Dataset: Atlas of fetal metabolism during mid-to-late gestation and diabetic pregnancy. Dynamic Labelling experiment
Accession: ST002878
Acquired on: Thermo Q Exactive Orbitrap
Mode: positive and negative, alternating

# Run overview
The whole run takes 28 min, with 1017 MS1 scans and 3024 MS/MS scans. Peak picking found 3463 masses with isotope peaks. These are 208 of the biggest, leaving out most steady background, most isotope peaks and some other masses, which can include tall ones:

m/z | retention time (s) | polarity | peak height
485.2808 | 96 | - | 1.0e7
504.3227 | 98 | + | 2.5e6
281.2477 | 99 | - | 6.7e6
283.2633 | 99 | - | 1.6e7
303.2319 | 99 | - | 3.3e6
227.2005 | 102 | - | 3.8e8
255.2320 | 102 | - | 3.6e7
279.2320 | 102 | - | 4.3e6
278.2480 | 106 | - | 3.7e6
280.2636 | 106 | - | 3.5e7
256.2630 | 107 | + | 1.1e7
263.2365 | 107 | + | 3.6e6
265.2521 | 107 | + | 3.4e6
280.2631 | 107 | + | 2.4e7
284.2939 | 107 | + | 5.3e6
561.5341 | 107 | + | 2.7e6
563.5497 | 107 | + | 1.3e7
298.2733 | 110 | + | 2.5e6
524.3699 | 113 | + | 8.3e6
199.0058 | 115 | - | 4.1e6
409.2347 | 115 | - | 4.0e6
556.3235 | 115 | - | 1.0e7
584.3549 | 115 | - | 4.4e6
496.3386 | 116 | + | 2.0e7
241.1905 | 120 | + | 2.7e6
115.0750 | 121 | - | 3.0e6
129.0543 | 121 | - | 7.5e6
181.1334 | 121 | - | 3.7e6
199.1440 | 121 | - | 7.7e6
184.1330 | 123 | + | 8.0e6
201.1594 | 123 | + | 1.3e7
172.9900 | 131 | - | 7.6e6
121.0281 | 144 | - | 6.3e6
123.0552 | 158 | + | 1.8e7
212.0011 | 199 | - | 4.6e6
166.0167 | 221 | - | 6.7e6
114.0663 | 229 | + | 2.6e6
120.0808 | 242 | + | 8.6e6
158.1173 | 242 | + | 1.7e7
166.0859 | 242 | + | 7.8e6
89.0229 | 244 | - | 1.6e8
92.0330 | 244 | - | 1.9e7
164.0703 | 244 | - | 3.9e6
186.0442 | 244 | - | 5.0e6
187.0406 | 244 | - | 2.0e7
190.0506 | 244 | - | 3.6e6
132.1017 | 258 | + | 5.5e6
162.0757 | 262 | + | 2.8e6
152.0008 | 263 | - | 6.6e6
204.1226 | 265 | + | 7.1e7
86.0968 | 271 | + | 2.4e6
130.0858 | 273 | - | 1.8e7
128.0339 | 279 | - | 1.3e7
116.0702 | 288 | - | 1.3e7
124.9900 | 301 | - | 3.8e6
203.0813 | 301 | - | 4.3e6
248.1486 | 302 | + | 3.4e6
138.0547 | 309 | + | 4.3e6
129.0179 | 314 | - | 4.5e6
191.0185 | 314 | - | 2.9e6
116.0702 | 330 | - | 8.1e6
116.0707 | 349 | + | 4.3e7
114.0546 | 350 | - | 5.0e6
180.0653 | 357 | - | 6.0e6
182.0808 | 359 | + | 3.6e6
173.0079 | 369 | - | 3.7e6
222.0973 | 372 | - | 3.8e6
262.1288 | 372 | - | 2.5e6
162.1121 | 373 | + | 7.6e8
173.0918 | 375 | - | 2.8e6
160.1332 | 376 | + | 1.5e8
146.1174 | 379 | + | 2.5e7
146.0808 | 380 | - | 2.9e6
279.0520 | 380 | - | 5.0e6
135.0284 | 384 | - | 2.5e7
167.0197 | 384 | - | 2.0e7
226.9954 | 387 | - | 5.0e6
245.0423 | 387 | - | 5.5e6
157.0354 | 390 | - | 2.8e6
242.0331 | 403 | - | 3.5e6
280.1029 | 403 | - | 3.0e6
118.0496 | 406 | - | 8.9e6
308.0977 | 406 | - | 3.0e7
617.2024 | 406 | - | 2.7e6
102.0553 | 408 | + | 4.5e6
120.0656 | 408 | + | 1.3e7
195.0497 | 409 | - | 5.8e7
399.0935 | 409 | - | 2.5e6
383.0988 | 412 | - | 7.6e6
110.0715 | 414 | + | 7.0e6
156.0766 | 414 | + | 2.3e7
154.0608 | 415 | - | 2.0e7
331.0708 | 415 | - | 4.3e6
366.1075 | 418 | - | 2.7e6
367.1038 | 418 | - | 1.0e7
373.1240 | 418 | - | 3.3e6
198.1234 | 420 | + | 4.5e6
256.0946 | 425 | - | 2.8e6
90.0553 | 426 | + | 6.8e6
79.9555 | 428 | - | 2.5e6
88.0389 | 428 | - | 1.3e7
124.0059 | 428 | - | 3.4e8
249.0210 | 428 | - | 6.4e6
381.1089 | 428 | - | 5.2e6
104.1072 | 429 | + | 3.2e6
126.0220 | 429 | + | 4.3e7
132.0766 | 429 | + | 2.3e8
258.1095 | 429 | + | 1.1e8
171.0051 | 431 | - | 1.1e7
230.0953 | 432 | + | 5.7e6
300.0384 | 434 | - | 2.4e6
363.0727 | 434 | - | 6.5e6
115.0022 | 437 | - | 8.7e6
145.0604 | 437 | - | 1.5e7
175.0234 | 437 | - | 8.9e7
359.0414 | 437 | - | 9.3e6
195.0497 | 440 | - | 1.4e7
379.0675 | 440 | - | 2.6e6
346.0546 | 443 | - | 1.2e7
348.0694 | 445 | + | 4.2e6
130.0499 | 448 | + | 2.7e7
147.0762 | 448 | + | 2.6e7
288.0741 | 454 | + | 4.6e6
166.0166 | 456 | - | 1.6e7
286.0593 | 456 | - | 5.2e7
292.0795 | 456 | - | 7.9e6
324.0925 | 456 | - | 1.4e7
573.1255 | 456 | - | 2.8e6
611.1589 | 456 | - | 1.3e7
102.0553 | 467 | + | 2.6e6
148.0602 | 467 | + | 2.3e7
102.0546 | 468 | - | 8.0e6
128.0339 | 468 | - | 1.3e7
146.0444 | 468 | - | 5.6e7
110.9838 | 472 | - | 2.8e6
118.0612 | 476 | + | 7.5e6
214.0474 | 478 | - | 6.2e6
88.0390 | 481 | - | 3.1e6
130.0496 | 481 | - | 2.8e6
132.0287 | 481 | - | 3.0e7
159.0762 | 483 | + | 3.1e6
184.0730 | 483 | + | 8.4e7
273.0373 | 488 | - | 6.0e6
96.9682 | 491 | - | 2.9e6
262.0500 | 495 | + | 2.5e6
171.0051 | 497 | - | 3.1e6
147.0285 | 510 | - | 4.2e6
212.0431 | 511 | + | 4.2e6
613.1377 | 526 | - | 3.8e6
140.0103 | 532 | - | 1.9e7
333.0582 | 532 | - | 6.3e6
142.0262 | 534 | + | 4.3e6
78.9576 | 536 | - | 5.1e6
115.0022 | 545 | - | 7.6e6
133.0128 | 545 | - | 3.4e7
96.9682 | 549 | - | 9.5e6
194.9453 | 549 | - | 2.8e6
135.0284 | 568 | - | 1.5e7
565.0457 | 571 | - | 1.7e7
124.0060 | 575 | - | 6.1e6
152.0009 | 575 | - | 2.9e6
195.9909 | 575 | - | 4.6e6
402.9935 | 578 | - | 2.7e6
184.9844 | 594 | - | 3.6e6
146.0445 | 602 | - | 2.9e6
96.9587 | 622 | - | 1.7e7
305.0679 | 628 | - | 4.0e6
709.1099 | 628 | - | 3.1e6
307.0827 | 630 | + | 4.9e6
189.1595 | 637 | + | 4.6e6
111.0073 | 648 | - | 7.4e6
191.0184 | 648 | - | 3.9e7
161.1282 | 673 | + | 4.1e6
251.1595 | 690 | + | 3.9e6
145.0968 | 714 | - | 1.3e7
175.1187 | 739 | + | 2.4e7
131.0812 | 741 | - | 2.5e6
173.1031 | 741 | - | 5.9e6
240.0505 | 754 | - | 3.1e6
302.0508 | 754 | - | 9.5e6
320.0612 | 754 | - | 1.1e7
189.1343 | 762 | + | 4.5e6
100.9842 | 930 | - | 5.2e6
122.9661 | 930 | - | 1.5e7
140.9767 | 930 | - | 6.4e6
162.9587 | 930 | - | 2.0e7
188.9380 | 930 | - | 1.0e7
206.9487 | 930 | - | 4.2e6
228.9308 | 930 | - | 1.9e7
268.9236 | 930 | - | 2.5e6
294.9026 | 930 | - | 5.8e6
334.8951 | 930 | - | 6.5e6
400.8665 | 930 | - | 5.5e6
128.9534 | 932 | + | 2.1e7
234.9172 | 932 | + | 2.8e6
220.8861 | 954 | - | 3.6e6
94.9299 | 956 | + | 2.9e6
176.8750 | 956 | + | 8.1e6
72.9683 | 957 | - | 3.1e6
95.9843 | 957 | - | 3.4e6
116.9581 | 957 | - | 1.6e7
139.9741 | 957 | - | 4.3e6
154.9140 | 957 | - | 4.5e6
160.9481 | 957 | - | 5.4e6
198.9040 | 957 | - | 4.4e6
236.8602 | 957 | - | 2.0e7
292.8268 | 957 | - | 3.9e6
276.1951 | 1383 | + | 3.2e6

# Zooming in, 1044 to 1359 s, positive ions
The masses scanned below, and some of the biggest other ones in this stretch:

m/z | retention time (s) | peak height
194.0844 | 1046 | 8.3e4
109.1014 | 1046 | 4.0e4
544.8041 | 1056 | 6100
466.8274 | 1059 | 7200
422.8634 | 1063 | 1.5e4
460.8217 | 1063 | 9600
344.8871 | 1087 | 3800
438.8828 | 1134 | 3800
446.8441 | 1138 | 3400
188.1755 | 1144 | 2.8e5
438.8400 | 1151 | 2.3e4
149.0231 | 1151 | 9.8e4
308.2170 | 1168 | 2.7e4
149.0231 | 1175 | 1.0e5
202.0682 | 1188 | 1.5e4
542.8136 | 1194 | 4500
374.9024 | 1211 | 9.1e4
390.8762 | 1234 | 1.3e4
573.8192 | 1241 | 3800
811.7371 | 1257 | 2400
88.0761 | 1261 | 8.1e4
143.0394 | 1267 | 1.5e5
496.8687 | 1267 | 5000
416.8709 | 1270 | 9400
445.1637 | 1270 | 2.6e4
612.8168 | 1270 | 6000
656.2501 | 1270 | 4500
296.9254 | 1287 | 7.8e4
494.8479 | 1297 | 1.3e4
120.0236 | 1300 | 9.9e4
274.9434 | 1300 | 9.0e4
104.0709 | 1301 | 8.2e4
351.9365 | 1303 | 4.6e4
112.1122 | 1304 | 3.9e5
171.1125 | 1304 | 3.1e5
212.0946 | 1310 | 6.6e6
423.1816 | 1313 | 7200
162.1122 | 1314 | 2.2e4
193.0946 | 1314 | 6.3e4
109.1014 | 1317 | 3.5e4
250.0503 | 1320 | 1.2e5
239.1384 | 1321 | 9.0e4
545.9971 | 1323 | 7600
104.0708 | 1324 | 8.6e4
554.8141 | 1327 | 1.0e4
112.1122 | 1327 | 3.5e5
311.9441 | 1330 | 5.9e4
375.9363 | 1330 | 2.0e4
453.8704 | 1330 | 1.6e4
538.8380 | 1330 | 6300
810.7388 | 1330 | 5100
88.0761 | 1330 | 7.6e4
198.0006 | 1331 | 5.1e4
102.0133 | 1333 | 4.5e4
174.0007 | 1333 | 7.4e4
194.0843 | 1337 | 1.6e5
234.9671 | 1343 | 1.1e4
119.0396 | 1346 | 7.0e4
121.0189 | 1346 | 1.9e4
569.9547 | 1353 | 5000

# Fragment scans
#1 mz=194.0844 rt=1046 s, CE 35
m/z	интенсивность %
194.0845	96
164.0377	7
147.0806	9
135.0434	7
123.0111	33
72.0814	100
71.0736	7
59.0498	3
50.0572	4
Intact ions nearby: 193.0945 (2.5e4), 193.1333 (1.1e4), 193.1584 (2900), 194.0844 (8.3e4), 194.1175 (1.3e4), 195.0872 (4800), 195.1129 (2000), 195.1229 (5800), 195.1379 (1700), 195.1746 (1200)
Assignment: Tentative composition C7H16NO3S+.
Annotated peaks: 194.0845 precursor; 164.0377 C5H10NO3S+ (C2H6 lost); 123.0111 C3H7O3S+ (C4H9N lost); 72.0814 C4H10N+

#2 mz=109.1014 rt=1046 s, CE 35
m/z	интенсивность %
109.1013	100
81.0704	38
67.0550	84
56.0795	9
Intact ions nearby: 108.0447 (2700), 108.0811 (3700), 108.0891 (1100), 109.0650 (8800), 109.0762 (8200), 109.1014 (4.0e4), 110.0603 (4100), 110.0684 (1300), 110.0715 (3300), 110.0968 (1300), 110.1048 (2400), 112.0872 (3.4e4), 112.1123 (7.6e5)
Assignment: Composition C8H13+; not identified further. A better scan would help confirm this.
Annotated peaks: 109.1013 precursor; 81.0704 C6H9+ (C2H4 lost); 67.0550 C5H7+ (C3H6 lost)

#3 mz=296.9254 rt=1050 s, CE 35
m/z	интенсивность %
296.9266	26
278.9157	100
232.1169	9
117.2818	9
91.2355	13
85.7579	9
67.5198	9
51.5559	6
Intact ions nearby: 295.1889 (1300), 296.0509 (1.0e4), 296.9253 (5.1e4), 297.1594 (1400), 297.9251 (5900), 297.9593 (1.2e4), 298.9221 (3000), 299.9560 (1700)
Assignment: Likely inorganic or metal-containing ion. A better scan would help confirm this.

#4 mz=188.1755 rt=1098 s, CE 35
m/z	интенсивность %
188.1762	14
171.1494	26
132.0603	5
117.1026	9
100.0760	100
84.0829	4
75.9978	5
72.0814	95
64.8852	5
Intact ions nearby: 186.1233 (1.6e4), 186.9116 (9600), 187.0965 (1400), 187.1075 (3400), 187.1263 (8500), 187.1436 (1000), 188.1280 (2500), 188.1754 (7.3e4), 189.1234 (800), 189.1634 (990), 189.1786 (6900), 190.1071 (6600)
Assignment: Neutral formula C9H21N3O ([M+H]+); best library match N1-Acetylspermidine, SMILES C(N)CCCNCCCNC(C)=O.
Annotated peaks: 188.1762 precursor; 171.1494 C9H19N2O+ (NH3 lost); 117.1026 C5H13N2O+ (C4H9N lost); 100.0760 C5H10NO+ (C4H12N2 lost); 72.0814 C4H10N+

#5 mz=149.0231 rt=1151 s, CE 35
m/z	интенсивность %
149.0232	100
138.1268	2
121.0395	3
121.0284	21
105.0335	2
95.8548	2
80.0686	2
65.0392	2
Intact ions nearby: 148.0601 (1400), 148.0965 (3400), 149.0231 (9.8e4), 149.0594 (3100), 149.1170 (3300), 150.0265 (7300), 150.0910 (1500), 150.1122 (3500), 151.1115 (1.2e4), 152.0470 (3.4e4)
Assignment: Composition C8H5O3+; not identified further.
Annotated peaks: 149.0232 precursor; 121.0284 C7H5O2+ (CO lost); 105.0335 C7H5O+ (CO2 lost); 65.0392 C5H5+ (C3O3 lost)

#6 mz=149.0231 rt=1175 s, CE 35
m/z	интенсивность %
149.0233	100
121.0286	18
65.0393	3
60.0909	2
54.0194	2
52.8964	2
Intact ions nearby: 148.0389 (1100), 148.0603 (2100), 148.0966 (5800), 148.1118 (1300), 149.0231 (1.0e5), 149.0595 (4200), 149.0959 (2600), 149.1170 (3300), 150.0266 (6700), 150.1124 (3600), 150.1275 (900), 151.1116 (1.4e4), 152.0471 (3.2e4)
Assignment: Composition C8H5O3+; not identified further.
Annotated peaks: 149.0233 precursor; 121.0286 C7H5O2+ (CO lost); 65.0393 C5H5+ (C3O3 lost)

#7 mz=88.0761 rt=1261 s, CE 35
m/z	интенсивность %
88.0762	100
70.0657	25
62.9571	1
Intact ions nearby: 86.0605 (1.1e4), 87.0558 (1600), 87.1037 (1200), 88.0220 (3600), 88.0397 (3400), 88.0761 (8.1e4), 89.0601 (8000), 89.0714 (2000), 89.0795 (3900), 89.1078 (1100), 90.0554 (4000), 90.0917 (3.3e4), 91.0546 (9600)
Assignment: Composition C4H10NO+; not identified further.
Possible structures for C4H9NO [M+H]+ (probability): 2-(1-Aziridinyl)ethanol, OCCN1CC1 0.11; (1-methylaziridin-2-yl)methanol, CN1CC1CO 0.06; 3-aminobut-3-en-2-ol, C=C(N)C(C)O 0.06; 2-(methylamino)prop-2-en-1-ol, C=C(CO)NC 0.05; 1-(methylamino)prop-2-en-1-ol, C=CC(O)NC 0.03; something else 0.69
Annotated peaks: 88.0762 precursor; 70.0657 C4H8N+ (H2O lost)

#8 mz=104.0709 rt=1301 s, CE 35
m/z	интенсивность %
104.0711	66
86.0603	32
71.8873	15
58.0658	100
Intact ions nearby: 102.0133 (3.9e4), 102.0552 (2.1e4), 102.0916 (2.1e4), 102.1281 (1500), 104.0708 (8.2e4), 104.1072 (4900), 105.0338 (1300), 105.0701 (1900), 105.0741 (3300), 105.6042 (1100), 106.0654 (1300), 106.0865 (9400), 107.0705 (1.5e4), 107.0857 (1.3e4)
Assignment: Composition C4H10NO2+; not identified further.
Possible structures for C4H9NO2 [M+H]+ (probability): 2-(dimethylamino)-2-hydroxyacetaldehyde, CN(C)C(O)C=O 0.23; Dimethylglycine, CN(C)CC(=O)O 0.08; something else 0.69
Annotated peaks: 104.0711 precursor; 86.0603 C4H8NO+ (H2O lost); 58.0658 C3H8N+ (CH2O2 lost)

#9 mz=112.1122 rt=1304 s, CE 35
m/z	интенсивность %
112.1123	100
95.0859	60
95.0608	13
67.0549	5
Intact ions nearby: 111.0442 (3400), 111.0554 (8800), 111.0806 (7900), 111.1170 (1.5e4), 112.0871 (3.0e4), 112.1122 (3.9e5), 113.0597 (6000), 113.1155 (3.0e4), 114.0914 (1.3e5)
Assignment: Composition C7H14N+; not identified further.
Annotated peaks: 112.1123 precursor; 95.0859 C7H11+ (NH3 lost); 67.0549 C5H7+ (C2H7N lost)

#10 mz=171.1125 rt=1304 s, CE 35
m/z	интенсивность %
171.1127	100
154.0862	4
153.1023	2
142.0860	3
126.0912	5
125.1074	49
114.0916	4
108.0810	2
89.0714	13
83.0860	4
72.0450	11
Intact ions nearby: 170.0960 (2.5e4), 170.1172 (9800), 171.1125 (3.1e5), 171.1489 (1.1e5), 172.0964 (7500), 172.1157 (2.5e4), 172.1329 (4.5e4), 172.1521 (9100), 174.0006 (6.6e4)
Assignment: Composition C8H15N2O2+; not identified further.
Annotated peaks: 171.1127 precursor; 154.0862 C8H12NO2+ (NH3 lost); 142.0860 C7H12NO2+ (CH3N lost); 126.0912 C7H12NO+ (CH3NO lost); 125.1074 C7H13N2+ (CH2O2 lost); 114.0916 C6H12NO+ (C2H3NO lost); 108.0810 C7H10N+ (CH5NO2 lost); 89.0714 C3H9N2O+ (C5H6O lost); 83.0860 C6H11+ (C2H4N2O2 lost); 72.0450 C3H6NO+ (C5H9NO lost)

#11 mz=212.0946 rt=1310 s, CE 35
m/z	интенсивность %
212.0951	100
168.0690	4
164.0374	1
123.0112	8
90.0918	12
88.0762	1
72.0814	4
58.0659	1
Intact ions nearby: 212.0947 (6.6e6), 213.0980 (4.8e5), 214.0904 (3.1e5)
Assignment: Composition C7H18NO4S+; not identified further. Class: Organic sulfonic acids and derivatives.
Annotated peaks: 212.0951 precursor; 168.0690 C5H14NO3S+ (C2H4O lost); 164.0374 C5H10NO3S+; 123.0112 C3H7O3S+ (C4H11NO lost); 90.0918 C4H12NO+; 88.0762 C4H10NO+; 72.0814 C4H10N+; 58.0659 C3H8N+

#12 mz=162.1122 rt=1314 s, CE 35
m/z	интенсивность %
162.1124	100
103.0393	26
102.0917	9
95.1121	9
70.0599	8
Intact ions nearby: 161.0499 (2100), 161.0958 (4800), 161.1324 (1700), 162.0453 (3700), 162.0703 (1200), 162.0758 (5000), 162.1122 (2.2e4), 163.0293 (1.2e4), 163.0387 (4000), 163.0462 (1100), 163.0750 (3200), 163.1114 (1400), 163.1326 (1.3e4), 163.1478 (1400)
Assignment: Composition C7H16NO3+; not identified further.
Annotated peaks: 162.1124 precursor; 103.0393 C4H7O3+ (C3H9N lost); 102.0917 C5H12NO+ (C2H4O2 lost)

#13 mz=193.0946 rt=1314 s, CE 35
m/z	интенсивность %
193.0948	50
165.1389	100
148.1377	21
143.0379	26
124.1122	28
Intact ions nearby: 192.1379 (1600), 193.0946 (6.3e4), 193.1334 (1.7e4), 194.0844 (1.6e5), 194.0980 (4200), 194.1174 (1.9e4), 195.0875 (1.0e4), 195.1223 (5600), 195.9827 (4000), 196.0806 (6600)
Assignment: Composition C8H14N2NaO2+; not identified further. Another ion of the same compound would help confirm this.

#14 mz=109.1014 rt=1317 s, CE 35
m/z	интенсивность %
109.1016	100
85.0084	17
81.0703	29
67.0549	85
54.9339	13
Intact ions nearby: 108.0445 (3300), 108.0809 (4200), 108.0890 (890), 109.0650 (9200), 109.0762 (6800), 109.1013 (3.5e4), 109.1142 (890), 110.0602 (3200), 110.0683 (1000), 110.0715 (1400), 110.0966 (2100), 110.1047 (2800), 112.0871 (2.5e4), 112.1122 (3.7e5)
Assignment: Composition C8H13+; not identified further.
Annotated peaks: 109.1016 precursor; 81.0703 C6H9+ (C2H4 lost); 67.0549 C5H7+ (C3H6 lost)

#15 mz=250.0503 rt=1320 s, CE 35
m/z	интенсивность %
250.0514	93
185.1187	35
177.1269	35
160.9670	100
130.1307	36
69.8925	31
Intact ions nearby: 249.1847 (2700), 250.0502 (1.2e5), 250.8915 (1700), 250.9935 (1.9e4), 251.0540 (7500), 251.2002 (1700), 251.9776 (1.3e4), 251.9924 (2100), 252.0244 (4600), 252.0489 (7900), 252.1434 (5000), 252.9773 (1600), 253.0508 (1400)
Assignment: Composition C7H17KNO4S+; not identified further. Another ion of the same compound would help confirm this.

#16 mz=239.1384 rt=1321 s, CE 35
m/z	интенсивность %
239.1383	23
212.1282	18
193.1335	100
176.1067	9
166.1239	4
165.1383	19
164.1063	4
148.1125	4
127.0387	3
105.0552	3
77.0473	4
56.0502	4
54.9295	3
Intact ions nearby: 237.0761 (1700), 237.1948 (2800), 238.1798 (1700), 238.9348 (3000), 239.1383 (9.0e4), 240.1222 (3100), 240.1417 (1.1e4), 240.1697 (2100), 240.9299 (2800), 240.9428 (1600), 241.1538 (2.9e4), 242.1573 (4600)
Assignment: Composition C12H19N2O3+; not identified further. Class: Carboxylic acids and derivatives.
Possible structures for C12H18N2O3 [M+H]+ (probability): O=C(O)C1C2CNCC(C2)C2CCCC(=O)N21 0.04; 2-amino-6-(2-formyl-5-methylpyrrol-1-yl)hexanoic acid, Cc1ccc(C=O)n1CCCCC(N)C(=O)O (in silico) 0.04; O=C(O)C1CC2(CN1)CC1(CCCC1)NC2=O 0.03; something else 0.89
Annotated peaks: 239.1383 precursor; 212.1282 C11H18NO3+ (HCN lost); 193.1335 C11H17N2O+ (CH2O2 lost); 176.1067 C11H14NO+ (CH5NO2 lost); 165.1383 C10H17N2+ (C2H2O3 lost); 164.1063 C10H14NO+ (C2H5NO2 lost); 56.0502 C3H6N+

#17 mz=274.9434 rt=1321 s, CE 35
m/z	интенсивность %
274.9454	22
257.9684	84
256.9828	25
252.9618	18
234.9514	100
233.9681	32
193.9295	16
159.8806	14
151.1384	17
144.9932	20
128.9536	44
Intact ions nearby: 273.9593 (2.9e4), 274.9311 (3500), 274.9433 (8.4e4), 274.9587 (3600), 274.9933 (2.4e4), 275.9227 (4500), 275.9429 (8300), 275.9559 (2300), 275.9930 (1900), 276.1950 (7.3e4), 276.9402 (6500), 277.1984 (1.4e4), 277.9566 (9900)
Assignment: Likely inorganic or metal-containing ion.

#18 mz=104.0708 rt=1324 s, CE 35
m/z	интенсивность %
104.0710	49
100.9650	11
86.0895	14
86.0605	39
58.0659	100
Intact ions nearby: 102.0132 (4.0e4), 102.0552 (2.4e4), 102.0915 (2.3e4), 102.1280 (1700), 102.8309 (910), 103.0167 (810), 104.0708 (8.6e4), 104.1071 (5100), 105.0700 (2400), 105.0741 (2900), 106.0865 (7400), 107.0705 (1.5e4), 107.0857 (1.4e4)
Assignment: Likely formula C4H9NO2 ([M+H]+, ion C4H10NO2+).
Annotated peaks: 104.0710 precursor; 86.0605 C4H8NO+ (H2O lost); 58.0659 C3H8N+ (CH2O2 lost)

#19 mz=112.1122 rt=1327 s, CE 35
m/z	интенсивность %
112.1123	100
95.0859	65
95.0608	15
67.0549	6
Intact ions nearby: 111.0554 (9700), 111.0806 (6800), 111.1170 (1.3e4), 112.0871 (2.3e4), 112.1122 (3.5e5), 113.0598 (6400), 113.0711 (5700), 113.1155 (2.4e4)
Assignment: Composition C7H14N+; not identified further.
Annotated peaks: 112.1123 precursor; 95.0859 C7H11+ (NH3 lost); 67.0549 C5H7+ (C2H7N lost)

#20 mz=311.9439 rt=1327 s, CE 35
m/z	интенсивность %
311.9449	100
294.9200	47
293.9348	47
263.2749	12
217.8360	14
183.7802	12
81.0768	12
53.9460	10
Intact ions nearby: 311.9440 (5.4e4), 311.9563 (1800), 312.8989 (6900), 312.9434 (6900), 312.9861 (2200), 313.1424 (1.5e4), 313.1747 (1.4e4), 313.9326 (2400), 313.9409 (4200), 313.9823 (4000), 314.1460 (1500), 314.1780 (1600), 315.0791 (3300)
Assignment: Likely inorganic or metal-containing ion.

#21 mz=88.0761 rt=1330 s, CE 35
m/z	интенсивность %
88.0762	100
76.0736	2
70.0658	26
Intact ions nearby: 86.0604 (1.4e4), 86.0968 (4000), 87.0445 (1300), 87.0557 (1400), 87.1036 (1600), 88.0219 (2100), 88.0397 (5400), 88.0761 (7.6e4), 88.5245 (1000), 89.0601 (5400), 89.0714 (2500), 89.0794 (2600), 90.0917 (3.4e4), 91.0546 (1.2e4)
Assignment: Likely formula C4H9NO ([M+H]+, ion C4H10NO+). A better scan would help confirm this.
Possible structures (probability): 2-(1-Aziridinyl)ethanol, OCCN1CC1 as [M+H]+ 0.16; Morpholine, C1COCCN1 as [M+H]+ 0.06; Diethanolamine, OCCNCCO as [M+H-H2O]+ 0.05; pyrrolidin-3-ol, OC1CCNC1 as [M+H]+ 0.03; something else 0.70
Annotated peaks: 88.0762 precursor; 70.0658 C4H8N+ (H2O lost)

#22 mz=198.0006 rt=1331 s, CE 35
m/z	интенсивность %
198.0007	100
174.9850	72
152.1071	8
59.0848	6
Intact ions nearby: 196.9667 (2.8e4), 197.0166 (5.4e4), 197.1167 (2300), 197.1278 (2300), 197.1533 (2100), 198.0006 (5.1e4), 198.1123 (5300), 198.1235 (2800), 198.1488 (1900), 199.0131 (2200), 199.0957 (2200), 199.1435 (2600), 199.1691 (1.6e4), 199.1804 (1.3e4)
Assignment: Likely inorganic or metal-containing ion. A better scan would help confirm this.

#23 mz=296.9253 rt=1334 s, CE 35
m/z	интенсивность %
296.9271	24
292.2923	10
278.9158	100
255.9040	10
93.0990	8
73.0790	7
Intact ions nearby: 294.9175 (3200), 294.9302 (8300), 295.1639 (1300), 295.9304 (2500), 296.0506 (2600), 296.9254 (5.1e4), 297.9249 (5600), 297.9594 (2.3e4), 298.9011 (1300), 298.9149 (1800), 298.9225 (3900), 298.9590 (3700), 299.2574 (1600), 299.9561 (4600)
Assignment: Likely inorganic or metal-containing ion.

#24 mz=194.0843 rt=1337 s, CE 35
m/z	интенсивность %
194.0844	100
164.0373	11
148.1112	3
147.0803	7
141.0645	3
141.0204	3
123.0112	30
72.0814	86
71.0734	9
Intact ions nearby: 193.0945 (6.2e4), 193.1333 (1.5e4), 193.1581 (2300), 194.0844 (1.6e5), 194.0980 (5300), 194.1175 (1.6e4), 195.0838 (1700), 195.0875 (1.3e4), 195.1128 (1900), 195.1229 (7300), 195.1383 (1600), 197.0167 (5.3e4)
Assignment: Tentative composition C7H16NO3S+.
Annotated peaks: 194.0844 precursor; 164.0373 C5H10NO3S+ (C2H6 lost); 123.0112 C3H7O3S+ (C4H9N lost); 72.0814 C4H10N+

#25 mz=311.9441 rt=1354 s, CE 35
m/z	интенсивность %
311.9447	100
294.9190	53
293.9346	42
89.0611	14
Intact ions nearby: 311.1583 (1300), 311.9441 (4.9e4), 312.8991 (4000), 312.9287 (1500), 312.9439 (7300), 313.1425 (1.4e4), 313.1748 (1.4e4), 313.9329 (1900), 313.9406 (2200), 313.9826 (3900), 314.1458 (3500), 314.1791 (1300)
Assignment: Likely inorganic or metal-containing ion.

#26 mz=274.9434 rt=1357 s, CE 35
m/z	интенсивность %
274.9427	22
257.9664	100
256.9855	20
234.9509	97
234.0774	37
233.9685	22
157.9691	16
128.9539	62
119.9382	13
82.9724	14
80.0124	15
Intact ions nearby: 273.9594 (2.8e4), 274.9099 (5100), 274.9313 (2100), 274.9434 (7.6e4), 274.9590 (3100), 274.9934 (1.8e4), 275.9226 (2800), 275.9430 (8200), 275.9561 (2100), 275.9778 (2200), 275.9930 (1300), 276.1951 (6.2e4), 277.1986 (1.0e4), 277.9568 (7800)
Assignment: Likely inorganic or metal-containing ion.

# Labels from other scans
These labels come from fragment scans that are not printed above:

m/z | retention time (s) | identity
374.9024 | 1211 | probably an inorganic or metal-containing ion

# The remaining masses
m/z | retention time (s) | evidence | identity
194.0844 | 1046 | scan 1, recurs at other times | tentatively C7H16NO3S+ (perhaps background, or a peak's tail)
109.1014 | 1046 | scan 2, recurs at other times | probably C8H13+ (perhaps background, or a peak's tail)
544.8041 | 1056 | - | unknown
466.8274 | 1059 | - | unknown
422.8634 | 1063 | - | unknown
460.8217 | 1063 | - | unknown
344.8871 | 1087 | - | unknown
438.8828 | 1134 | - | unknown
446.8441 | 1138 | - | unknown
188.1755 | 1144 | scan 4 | putatively N1-Acetylspermidine, C9H21N3O [M+H]+
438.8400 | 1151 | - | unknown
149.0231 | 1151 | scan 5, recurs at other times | C8H5O3+ (perhaps background, or a peak's tail)
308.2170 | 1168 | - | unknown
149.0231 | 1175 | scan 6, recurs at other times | C8H5O3+ (perhaps background, or a peak's tail)
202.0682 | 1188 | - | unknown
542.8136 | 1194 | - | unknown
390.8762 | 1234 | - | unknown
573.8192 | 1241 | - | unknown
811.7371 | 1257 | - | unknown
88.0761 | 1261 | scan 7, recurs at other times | C4H10NO+ (perhaps background, or a peak's tail)
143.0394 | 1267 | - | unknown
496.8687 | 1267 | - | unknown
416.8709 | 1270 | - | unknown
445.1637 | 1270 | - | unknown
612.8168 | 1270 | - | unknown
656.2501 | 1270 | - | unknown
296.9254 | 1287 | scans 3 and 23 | probably an inorganic or metal-containing ion
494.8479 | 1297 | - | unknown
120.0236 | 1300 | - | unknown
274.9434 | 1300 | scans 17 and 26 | probably an inorganic or metal-containing ion
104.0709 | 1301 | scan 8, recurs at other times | C4H10NO2+ (perhaps background, or a peak's tail)
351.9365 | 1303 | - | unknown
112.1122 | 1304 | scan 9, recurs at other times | C7H14N+ (perhaps background, or a peak's tail)
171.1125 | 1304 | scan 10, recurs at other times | C8H15N2O2+ (perhaps background, or a peak's tail)
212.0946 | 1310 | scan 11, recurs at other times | C7H18NO4S+ (perhaps background, or a peak's tail)
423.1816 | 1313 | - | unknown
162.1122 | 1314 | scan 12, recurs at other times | C7H16NO3+ (perhaps background, or a peak's tail)
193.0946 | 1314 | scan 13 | probably C8H14N2NaO2+
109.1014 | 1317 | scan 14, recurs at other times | C8H13+ (perhaps background, or a peak's tail)
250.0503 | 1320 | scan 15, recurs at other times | probably C7H17KNO4S+ (perhaps background, or a peak's tail)
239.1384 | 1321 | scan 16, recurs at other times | C12H19N2O3+ (perhaps background, or a peak's tail)
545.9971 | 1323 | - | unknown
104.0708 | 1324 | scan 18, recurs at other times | probably C4H9NO2 [M+H]+ (perhaps background, or a peak's tail)
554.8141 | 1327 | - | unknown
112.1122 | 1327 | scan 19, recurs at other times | C7H14N+ (perhaps background, or a peak's tail)
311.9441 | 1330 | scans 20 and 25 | probably an inorganic or metal-containing ion
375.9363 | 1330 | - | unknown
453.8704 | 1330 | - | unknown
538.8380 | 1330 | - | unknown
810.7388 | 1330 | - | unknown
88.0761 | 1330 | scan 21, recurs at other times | probably C4H9NO [M+H]+ (perhaps background, or a peak's tail)
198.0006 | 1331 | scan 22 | probably an inorganic or metal-containing ion
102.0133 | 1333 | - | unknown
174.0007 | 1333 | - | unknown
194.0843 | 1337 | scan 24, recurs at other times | tentatively C7H16NO3S+ (perhaps background, or a peak's tail)
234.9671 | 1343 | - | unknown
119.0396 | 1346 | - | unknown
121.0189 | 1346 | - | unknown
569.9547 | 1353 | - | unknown